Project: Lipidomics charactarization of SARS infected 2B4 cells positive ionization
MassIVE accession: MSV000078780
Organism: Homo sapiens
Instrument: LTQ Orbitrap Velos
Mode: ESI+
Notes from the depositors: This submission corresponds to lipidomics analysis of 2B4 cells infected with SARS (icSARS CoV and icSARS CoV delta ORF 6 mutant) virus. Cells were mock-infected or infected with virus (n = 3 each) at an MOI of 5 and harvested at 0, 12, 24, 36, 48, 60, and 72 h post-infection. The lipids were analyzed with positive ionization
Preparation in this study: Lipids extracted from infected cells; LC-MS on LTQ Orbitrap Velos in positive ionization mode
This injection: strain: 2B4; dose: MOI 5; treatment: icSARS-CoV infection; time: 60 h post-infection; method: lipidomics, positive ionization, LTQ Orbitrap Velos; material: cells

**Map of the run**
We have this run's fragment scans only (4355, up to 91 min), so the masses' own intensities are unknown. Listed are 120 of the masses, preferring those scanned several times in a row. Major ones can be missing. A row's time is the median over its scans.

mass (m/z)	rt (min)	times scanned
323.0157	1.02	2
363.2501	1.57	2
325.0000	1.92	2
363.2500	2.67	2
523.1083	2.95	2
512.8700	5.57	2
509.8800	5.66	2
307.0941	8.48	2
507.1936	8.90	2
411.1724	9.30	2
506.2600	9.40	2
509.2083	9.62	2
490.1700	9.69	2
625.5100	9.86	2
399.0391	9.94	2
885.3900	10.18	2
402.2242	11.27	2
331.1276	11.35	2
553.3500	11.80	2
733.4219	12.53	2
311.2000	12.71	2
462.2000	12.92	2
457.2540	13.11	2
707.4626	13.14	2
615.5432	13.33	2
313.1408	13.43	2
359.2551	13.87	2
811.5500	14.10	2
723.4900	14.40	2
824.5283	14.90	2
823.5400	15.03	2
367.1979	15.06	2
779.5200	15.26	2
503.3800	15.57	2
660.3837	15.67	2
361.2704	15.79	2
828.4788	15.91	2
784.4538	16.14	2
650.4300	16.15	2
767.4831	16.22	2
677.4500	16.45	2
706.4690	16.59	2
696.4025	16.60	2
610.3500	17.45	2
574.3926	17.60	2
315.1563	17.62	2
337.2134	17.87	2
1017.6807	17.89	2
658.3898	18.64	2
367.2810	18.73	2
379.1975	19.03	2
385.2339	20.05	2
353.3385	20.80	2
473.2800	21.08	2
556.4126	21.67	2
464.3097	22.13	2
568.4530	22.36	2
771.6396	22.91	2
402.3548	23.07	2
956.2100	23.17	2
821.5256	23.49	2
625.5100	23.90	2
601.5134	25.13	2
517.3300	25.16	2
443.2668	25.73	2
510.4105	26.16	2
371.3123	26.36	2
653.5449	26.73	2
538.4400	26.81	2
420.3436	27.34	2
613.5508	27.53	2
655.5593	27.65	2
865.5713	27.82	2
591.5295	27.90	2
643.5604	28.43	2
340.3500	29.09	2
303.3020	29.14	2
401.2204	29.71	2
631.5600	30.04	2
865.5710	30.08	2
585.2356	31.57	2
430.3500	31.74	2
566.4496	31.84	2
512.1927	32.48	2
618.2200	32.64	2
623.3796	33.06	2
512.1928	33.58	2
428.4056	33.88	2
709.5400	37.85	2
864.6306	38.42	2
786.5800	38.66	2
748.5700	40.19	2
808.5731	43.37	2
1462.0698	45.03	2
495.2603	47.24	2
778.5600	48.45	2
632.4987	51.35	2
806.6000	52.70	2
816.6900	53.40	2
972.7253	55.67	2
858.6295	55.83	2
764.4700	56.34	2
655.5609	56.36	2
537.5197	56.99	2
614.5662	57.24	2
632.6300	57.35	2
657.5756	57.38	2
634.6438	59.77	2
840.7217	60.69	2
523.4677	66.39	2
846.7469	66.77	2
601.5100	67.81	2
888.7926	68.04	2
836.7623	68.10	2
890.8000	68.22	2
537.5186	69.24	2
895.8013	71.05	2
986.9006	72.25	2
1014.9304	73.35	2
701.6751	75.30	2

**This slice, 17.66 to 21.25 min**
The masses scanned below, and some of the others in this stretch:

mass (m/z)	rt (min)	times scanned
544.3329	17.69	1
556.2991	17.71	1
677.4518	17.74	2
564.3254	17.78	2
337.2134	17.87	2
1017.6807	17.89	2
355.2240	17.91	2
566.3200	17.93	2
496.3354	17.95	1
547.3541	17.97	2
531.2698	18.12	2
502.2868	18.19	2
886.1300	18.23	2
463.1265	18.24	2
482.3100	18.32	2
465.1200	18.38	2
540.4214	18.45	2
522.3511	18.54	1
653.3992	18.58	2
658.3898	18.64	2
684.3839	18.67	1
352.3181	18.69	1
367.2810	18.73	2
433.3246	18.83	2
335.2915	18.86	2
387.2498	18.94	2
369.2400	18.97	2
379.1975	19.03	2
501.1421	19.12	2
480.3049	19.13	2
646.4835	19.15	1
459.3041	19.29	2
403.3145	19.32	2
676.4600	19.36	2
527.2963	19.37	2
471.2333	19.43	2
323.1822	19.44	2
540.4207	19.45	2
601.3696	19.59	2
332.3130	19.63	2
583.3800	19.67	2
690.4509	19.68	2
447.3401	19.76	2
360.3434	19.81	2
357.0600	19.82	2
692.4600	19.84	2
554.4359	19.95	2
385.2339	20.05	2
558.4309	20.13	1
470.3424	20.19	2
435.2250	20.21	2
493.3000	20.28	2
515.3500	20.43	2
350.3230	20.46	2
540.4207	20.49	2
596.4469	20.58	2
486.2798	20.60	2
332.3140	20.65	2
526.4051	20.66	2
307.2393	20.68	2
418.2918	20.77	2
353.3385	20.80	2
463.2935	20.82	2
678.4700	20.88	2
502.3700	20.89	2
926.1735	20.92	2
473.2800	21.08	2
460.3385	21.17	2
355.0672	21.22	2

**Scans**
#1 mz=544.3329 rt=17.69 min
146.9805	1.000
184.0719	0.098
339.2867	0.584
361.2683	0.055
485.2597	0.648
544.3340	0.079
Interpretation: C26H52NNaO7P+; most likely C26H52NO7P as [M+Na]+. No structure assigned. Confidence 0.99. Likely class: Glycerophospholipids.
Peaks: 544.3340 C26H52NNaO7P+ precursor; 485.2597 C23H43NaO7P+ loss of C3H9N; 361.2683 C21H38NaO3+ loss of C5H14NO4P; 339.2867 C21H39O3+; 146.9805 C2H5NaO4P+

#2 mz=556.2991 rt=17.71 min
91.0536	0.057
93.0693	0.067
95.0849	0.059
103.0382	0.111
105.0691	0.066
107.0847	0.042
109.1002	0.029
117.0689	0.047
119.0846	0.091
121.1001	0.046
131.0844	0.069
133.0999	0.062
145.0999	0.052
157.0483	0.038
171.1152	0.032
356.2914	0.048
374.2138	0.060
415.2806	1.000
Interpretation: The ion is C28H47NO8P+. Confidence 0.99. Likely class: Glycerophospholipids.
Peaks: 415.2806 C26H39O4+ loss of C2H8NO4P; 356.2914 C24H38NO+; 145.0999 C11H13+; 133.0999 C10H13+; 131.0844 C10H11+; 121.1001 C9H13+; 119.0846 C9H11+; 117.0689 C9H9+; 107.0847 C8H11+; 105.0691 C8H9+; 103.0382 C4H7O3+; 95.0849 C7H11+; 93.0693 C7H9+; 91.0536 C7H7+

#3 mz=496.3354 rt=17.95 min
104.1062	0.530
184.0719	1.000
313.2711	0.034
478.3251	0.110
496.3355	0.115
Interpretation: [M+H]+ of LPC 16:0, C24H50NO7P (rule-based lipid annotation). The spectrum gives chain length, not branching or attachment site.
Peaks: 496.3355 C24H51NO7P+ precursor; 478.3251 C24H49NO6P+ loss of H2O; 184.0719 C5H15NO4P+; 104.1062 C5H14NO+

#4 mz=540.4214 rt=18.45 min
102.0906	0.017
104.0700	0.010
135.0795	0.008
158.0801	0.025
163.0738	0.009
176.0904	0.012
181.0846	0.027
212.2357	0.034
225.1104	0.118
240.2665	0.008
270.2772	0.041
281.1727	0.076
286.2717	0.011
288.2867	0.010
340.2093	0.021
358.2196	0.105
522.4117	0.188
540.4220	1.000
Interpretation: The ion is C31H58NO6+. Confidence 0.95. Likely class: Fatty Acyls.
Peaks: 540.4220 C31H58NO6+ precursor; 522.4117 C31H56NO5+ loss of H2O; 358.2196 C18H32NO6+ loss of C13H26; 340.2093 C18H30NO5+; 288.2867 C17H38NO2+; 286.2717 C17H36NO2+; 281.1727 C16H25O4+; 270.2772 C17H36NO+; 240.2665 C16H34N+; 225.1104 C12H17O4+; 212.2357 C14H30N+; 181.0846 C10H13O3+; 176.0904 C7H14NO4+; 163.0738 C10H11O2+; 158.0801 C7H12NO3+; 135.0795 C9H11O+; 104.0700 C4H10NO2+; 102.0906 C5H12NO+

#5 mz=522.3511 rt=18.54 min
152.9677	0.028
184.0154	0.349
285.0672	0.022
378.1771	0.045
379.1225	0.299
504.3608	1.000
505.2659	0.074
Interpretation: Tentative composition C26H53NO7P+. Much of the strong signal is not assigned to this ion.

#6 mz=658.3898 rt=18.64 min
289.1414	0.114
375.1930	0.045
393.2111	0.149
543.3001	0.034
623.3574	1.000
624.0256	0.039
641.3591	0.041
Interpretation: The ion is C37H56NO9+. A better scan would help confirm this.

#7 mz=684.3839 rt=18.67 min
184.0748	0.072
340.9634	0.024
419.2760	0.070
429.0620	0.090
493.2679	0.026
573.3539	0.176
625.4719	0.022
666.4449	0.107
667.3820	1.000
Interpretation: Formula candidates: C42H54NO7+, score 0.28. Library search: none.

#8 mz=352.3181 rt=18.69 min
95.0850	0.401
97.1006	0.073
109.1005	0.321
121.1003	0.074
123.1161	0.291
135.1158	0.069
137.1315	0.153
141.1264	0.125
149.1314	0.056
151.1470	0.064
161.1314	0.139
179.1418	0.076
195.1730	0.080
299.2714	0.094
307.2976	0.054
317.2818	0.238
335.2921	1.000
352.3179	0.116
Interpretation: The ion is C22H42NO2+. Confidence 0.99.
Peaks: 352.3179 C22H42NO2+ precursor; 335.2921 C22H39O2+ loss of NH3; 317.2818 C22H37O+ loss of H2O + NH3; 307.2976 C21H39O+ loss of CH3NO; 299.2714 C22H35+ loss of 2 H2O + NH3; 195.1730 C13H23O+ loss of C9H19NO; 179.1418 C12H19O+ loss of C10H23NO; 161.1314 C12H17+; 151.1470 C11H19+; 149.1314 C11H17+; 141.1264 C9H17O+; 137.1315 C10H17+; 135.1158 C10H15+; 123.1161 C9H15+; 121.1003 C9H13+; 109.1005 C8H13+; 97.1006 C7H13+; 95.0850 C7H11+

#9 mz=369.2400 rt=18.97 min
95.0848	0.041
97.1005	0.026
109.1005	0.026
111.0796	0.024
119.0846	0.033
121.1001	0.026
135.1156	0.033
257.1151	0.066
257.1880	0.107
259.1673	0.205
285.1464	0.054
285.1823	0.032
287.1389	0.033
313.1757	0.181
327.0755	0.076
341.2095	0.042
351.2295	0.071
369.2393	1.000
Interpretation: The ion is C24H33O3+. Confidence 0.95.
Peaks: 369.2393 C24H33O3+ precursor; 351.2295 C24H31O2+ loss of H2O; 341.2095 C22H29O3+ loss of C2H4; 285.1823 C19H25O2+ loss of C5H8O; 285.1464 C18H21O3+ loss of C6H12; 259.1673 C17H23O2+ loss of C7H10O; 257.1880 C18H25O+ loss of C6H8O2; 257.1151 C16H17O3+ loss of C8H16; 135.1156 C10H15+; 121.1001 C9H13+; 119.0846 C9H11+; 111.0796 C7H11O+; 109.1005 C8H13+; 97.1005 C7H13+; 95.0848 C7H11+

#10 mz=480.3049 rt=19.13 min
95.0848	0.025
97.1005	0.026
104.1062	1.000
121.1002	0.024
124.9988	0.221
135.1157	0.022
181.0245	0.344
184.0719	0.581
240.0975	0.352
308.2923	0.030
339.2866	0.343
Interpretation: The ion is C23H47NO7P+. Confidence 1.00. Likely class: Glycerophospholipids.
Peaks: 339.2866 C21H39O3+ loss of C2H8NO4P; 240.0975 C8H19NO5P+; 184.0719 C5H15NO4P+; 181.0245 C5H10O5P+; 124.9988 C2H6O4P+; 104.1062 C5H14NO+

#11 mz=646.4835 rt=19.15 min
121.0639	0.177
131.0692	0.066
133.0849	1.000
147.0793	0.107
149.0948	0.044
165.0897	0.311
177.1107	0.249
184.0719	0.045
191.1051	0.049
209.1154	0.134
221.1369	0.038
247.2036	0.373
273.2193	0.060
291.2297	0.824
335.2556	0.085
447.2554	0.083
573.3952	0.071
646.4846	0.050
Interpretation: C35H68NO9+; most likely C35H64O9 as [M+NH4]+. No structure assigned. Confidence 0.92. Likely class: Phenol ethers.
Peaks: 646.4846 C35H68NO9+ precursor; 573.3952 C31H57O9+ loss of C4H11N; 447.2554 C22H39O9+ loss of C13H29N; 335.2556 C21H35O3+; 291.2297 C19H31O2+; 273.2193 C19H29O+; 247.2036 C17H27O+; 209.1154 C12H17O3+; 191.1051 C12H15O2+; 165.0897 C10H13O2+; 149.0948 C10H13O+; 147.0793 C10H11O+; 131.0692 C6H11O3+; 121.0639 C8H9O+
Ranked candidates for C35H64O9 [M+NH4]+: CCCCCCCCCc1ccc(OCCOCCOCCOCCOCCOCCOCCOCCOCCCC)cc1: 0.08; CCCCCCCCCc1ccc(OCCOCCOCCOCCOCCOCCOCCOCCOC(C)(C)C)cc1 (in silico): 0.06; none of these: 0.86

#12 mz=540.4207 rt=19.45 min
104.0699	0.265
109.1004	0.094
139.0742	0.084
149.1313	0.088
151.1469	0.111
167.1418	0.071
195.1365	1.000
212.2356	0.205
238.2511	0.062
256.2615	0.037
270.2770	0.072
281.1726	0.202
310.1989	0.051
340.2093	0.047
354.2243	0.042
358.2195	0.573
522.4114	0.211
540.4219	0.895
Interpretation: Tentative composition C31H58NO6+. Confidence 0.67.
Peaks: 540.4219 C31H58NO6+ precursor; 522.4114 C31H56NO5+ loss of H2O; 358.2195 C18H32NO6+ loss of C13H26; 354.2243 C19H32NO5+ loss of C12H26O; 340.2093 C18H30NO5+; 310.1989 C17H28NO4+; 281.1726 C16H25O4+; 270.2770 C17H36NO+; 238.2511 C16H32N+; 212.2356 C14H30N+; 195.1365 C12H19O2+; 167.1418 C11H19O+; 151.1469 C11H19+; 149.1313 C11H17+; 139.0742 C8H11O2+; 109.1004 C8H13+; 104.0699 C4H10NO2+

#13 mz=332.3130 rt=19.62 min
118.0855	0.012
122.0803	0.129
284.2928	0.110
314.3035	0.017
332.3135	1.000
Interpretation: Tentative composition C19H42NO3+. Confidence 0.62.
Peaks: 332.3135 C19H42NO3+ precursor; 314.3035 C19H40NO2+ loss of H2O; 284.2928 C18H38NO+ loss of CH4O2; 122.0803 C4H12NO3+; 118.0855 C5H12NO2+

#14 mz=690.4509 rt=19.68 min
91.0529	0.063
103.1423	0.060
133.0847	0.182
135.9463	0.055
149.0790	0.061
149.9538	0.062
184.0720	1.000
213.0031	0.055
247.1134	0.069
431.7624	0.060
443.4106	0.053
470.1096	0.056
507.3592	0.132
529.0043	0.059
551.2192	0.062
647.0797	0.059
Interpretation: Small ions: 133.0847 C6H13O3+, 91.0529 C7H7+. Often a marker: 133.0847 (polyethylene glycol unit); isomers are possible. No formula scored well. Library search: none.

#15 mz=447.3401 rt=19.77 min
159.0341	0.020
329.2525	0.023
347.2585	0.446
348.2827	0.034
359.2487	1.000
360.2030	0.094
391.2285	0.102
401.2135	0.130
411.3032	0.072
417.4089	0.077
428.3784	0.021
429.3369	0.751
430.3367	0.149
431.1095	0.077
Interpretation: Tentative composition C26H48NaO4+. A better scan would help confirm this.

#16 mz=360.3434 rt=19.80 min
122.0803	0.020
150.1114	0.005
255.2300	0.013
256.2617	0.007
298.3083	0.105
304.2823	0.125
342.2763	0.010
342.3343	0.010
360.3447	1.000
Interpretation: The ion is C21H46NO3+. Confidence 0.92.
Peaks: 360.3447 C21H46NO3+ precursor; 342.3343 C21H44NO2+ loss of H2O; 304.2823 C17H38NO3+ loss of C4H8; 298.3083 C19H40NO+ loss of C2H6O2; 256.2617 C16H34NO+ loss of C5H12O2; 150.1114 C6H16NO3+; 122.0803 C4H12NO3+
Ranked candidates for C21H45NO3 [M+H]+: CCCCCCCCCCCCCCCCC[N+]([O-])(CCO)CCO (in silico): 0.12; none of these: 0.88

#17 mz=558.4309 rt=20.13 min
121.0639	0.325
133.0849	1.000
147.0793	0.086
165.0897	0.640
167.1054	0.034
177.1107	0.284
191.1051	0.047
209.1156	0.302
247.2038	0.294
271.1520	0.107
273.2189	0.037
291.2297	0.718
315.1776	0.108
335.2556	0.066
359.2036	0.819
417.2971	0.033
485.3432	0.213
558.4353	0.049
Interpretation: C31H60NO7+; most likely C31H56O7 as [M+NH4]+. No structure assigned. Confidence 0.94.
Peaks: 558.4353 C31H60NO7+ precursor; 485.3432 C27H49O7+ loss of C4H11N; 359.2036 C18H31O7+ loss of C13H29N; 315.1776 C16H27O6+; 291.2297 C19H31O2+; 271.1520 C14H23O5+; 247.2038 C17H27O+; 209.1156 C12H17O3+; 191.1051 C12H15O2+; 165.0897 C10H13O2+; 147.0793 C10H11O+; 121.0639 C8H9O+

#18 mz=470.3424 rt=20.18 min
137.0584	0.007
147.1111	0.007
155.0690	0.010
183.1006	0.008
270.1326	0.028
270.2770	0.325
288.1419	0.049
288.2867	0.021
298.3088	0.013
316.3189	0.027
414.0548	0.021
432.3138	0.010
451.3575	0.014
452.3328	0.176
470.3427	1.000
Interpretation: Formula only (level 4): C26H47NO6, [M+H]+.
Peaks: 470.3427 C26H48NO6+ precursor; 452.3328 C26H46NO5+ loss of H2O; 316.3189 C19H42NO2+ loss of C7H6O4; 288.2867 C17H38NO2+ loss of C9H10O4; 288.1419 C13H22NO6+ loss of C13H26; 270.2770 C17H36NO+; 270.1326 C13H20NO5+

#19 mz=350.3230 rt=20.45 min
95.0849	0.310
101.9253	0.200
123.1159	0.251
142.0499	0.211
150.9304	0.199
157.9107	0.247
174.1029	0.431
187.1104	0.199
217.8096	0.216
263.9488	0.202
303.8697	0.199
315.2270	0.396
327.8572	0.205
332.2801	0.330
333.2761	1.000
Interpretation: Small ions: 123.1159 C9H15+, 95.0849 C7H11+. No formula scored well. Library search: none.

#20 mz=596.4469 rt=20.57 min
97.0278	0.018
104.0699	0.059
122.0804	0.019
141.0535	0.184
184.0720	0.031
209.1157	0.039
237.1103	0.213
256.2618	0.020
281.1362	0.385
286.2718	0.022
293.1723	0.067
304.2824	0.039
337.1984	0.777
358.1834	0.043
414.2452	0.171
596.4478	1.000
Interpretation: Formula only (level 4): C34H61NO7, [M+H]+.
Peaks: 596.4478 C34H62NO7+ precursor; 414.2452 C21H36NO7+ loss of C13H26; 358.1834 C17H28NO7+; 337.1984 C19H29O5+; 304.2824 C17H38NO3+; 293.1723 C17H25O4+; 281.1362 C15H21O5+; 237.1103 C13H17O4+; 209.1157 C12H17O3+; 141.0535 C7H9O3+; 104.0699 C4H10NO2+

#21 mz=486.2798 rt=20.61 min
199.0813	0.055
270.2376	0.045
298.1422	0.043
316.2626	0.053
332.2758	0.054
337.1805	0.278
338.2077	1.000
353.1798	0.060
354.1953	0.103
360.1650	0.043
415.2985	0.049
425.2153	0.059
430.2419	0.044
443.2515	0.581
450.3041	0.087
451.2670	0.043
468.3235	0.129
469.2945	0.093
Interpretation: Tentative composition C28H40NO6+. A better scan would help confirm this. Confidence 0.73.
Peaks: 354.1953 C26H26O+•; 338.2077 C22H28NO2+ loss of C6H12O4; 337.1805 C25H23N+•; 298.1422 C18H20NO3+ loss of C10H20O3

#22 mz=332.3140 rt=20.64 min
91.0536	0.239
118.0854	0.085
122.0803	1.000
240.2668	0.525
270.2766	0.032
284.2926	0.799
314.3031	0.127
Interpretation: Mass differences fit H2O to 314.3031. Formula candidates: C19H42NO3+, score 0.90. The first would be C19H41NO3 as [M+H]+. Assuming C19H42NO3+: fragment formulas: 314.3031 C19H40NO2+, 284.2926 C18H38NO+, 240.2668 C16H34N+, 122.0803 C4H12NO3+, 118.0854 C5H12NO2+, 91.0536 C7H7+. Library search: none.

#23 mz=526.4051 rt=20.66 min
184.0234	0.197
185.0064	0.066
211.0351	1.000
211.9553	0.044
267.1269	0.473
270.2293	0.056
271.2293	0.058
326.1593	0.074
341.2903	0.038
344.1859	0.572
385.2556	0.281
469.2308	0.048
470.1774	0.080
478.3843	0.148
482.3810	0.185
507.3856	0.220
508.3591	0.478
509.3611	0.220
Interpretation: Tentative composition C30H56NO6+. A better scan would help confirm this.

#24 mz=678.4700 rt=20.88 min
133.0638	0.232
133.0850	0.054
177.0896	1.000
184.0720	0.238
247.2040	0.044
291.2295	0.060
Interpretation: Small ions: 133.0850 C6H13O3+. Formula candidates: C33H69NNaO11+, score 0.11. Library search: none.

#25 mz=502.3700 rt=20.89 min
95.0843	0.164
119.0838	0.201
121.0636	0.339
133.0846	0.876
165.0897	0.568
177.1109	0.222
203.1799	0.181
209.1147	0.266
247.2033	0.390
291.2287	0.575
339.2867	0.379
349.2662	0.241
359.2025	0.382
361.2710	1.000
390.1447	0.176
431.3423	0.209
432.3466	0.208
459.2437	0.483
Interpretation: Tentative composition C27H52NO7+. Confidence 0.70.
Peaks: 359.2025 C18H31O7+ loss of C9H21N; 339.2867 C21H39O3+ loss of C6H13NO4; 247.2033 C17H27O+; 209.1147 C12H17O3+; 165.0897 C10H13O2+; 121.0636 C8H9O+; 119.0838 C9H11+; 95.0843 C7H11+
Ranked candidates for C27H48O7 [M+NH4]+: CCCCCCCCCc1ccc(OCCOCCOCCOCCOCCOCCO)cc1: 0.39; CCCCCCCCCc1ccccc1OCCOCCOCCOCCOCCOCCO: 0.03; none of these: 0.58

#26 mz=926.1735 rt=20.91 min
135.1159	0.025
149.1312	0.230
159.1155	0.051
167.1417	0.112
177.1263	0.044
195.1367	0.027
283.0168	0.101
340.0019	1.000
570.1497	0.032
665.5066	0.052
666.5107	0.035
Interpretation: Small ions: 167.1417 C11H19O+, 159.1155 C12H15+, 149.1312 C11H17+. No formula scored well. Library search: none.

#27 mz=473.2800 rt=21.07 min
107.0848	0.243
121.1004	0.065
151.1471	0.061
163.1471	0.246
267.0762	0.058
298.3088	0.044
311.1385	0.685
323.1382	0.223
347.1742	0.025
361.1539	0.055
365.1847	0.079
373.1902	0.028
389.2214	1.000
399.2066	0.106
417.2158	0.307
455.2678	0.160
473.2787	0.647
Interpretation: Small ions: 163.1471 C12H19+, 151.1471 C11H19+, 121.1004 C9H13+, 107.0848 C8H11+. No formula scored well. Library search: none.

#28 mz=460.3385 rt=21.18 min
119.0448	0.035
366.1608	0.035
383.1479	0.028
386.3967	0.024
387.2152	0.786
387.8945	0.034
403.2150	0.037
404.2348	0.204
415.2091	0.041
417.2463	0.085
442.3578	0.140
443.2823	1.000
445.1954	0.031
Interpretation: Tentative composition C28H46NO4+. A better scan would help confirm this. Much of the strong signal is not assigned to this ion.

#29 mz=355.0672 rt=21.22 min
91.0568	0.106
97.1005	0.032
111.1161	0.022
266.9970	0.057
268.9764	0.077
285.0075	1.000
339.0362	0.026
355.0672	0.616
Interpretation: Reads as siloxane background ion. Confidence 0.95.

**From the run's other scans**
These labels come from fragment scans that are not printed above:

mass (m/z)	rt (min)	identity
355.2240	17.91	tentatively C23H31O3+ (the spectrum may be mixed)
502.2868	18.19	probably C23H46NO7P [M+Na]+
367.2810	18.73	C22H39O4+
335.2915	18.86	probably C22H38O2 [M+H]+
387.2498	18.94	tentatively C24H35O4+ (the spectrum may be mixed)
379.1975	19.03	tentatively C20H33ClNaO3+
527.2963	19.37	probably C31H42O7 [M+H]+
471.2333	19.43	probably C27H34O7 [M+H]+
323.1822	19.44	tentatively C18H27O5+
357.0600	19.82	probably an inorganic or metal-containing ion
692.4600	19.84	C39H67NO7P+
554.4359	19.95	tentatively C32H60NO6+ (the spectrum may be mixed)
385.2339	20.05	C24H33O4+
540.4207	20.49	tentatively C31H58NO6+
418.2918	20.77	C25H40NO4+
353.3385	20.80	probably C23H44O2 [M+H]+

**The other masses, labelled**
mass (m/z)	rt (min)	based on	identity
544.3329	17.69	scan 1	probably C26H52NO7P [M+Na]+
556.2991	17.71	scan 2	C28H47NO8P+
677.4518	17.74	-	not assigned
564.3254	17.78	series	likely an ethoxylated polymer, one of a series with steps of C2H4O
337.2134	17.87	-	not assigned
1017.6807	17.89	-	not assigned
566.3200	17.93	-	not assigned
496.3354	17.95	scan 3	LPC 16:0, C24H50NO7P [M+H]+
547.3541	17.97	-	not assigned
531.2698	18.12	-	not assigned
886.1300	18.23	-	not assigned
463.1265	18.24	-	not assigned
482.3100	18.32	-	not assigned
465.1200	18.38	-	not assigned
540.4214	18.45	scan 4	C31H58NO6+
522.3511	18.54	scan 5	tentatively C26H53NO7P+ (the spectrum may be mixed)
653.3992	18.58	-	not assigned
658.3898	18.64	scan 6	probably C37H56NO9+
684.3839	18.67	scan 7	not assigned
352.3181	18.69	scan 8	C22H42NO2+
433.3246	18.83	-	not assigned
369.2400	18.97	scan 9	C24H33O3+
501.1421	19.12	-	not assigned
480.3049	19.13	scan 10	C23H47NO7P+
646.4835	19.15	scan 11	probably C35H64O9 [M+NH4]+
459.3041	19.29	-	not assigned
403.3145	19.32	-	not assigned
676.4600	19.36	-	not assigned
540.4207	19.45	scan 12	tentatively C31H58NO6+
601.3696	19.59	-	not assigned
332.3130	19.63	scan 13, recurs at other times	tentatively C19H42NO3+ (perhaps background, or a peak's tail)
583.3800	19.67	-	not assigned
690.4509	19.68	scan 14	not assigned
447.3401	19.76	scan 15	tentatively C26H48NaO4+
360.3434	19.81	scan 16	C21H46NO3+
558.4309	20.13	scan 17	probably C31H56O7 [M+NH4]+
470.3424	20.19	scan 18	probably C26H47NO6 [M+H]+
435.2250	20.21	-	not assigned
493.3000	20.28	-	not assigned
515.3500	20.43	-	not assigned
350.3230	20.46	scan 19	not assigned
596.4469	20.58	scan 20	probably C34H61NO7 [M+H]+
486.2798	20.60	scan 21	tentatively C28H40NO6+
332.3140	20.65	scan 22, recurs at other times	not assigned (perhaps background, or a peak's tail)
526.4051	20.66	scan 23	tentatively C30H56NO6+
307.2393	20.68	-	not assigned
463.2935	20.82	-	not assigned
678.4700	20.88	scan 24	not assigned
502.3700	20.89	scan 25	tentatively C27H52NO7+
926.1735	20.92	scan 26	not assigned
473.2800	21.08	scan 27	not assigned
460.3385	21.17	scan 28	tentatively C28H46NO4+ (the spectrum may be mixed)
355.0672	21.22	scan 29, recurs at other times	probably a siloxane background ion (perhaps background, or a peak's tail)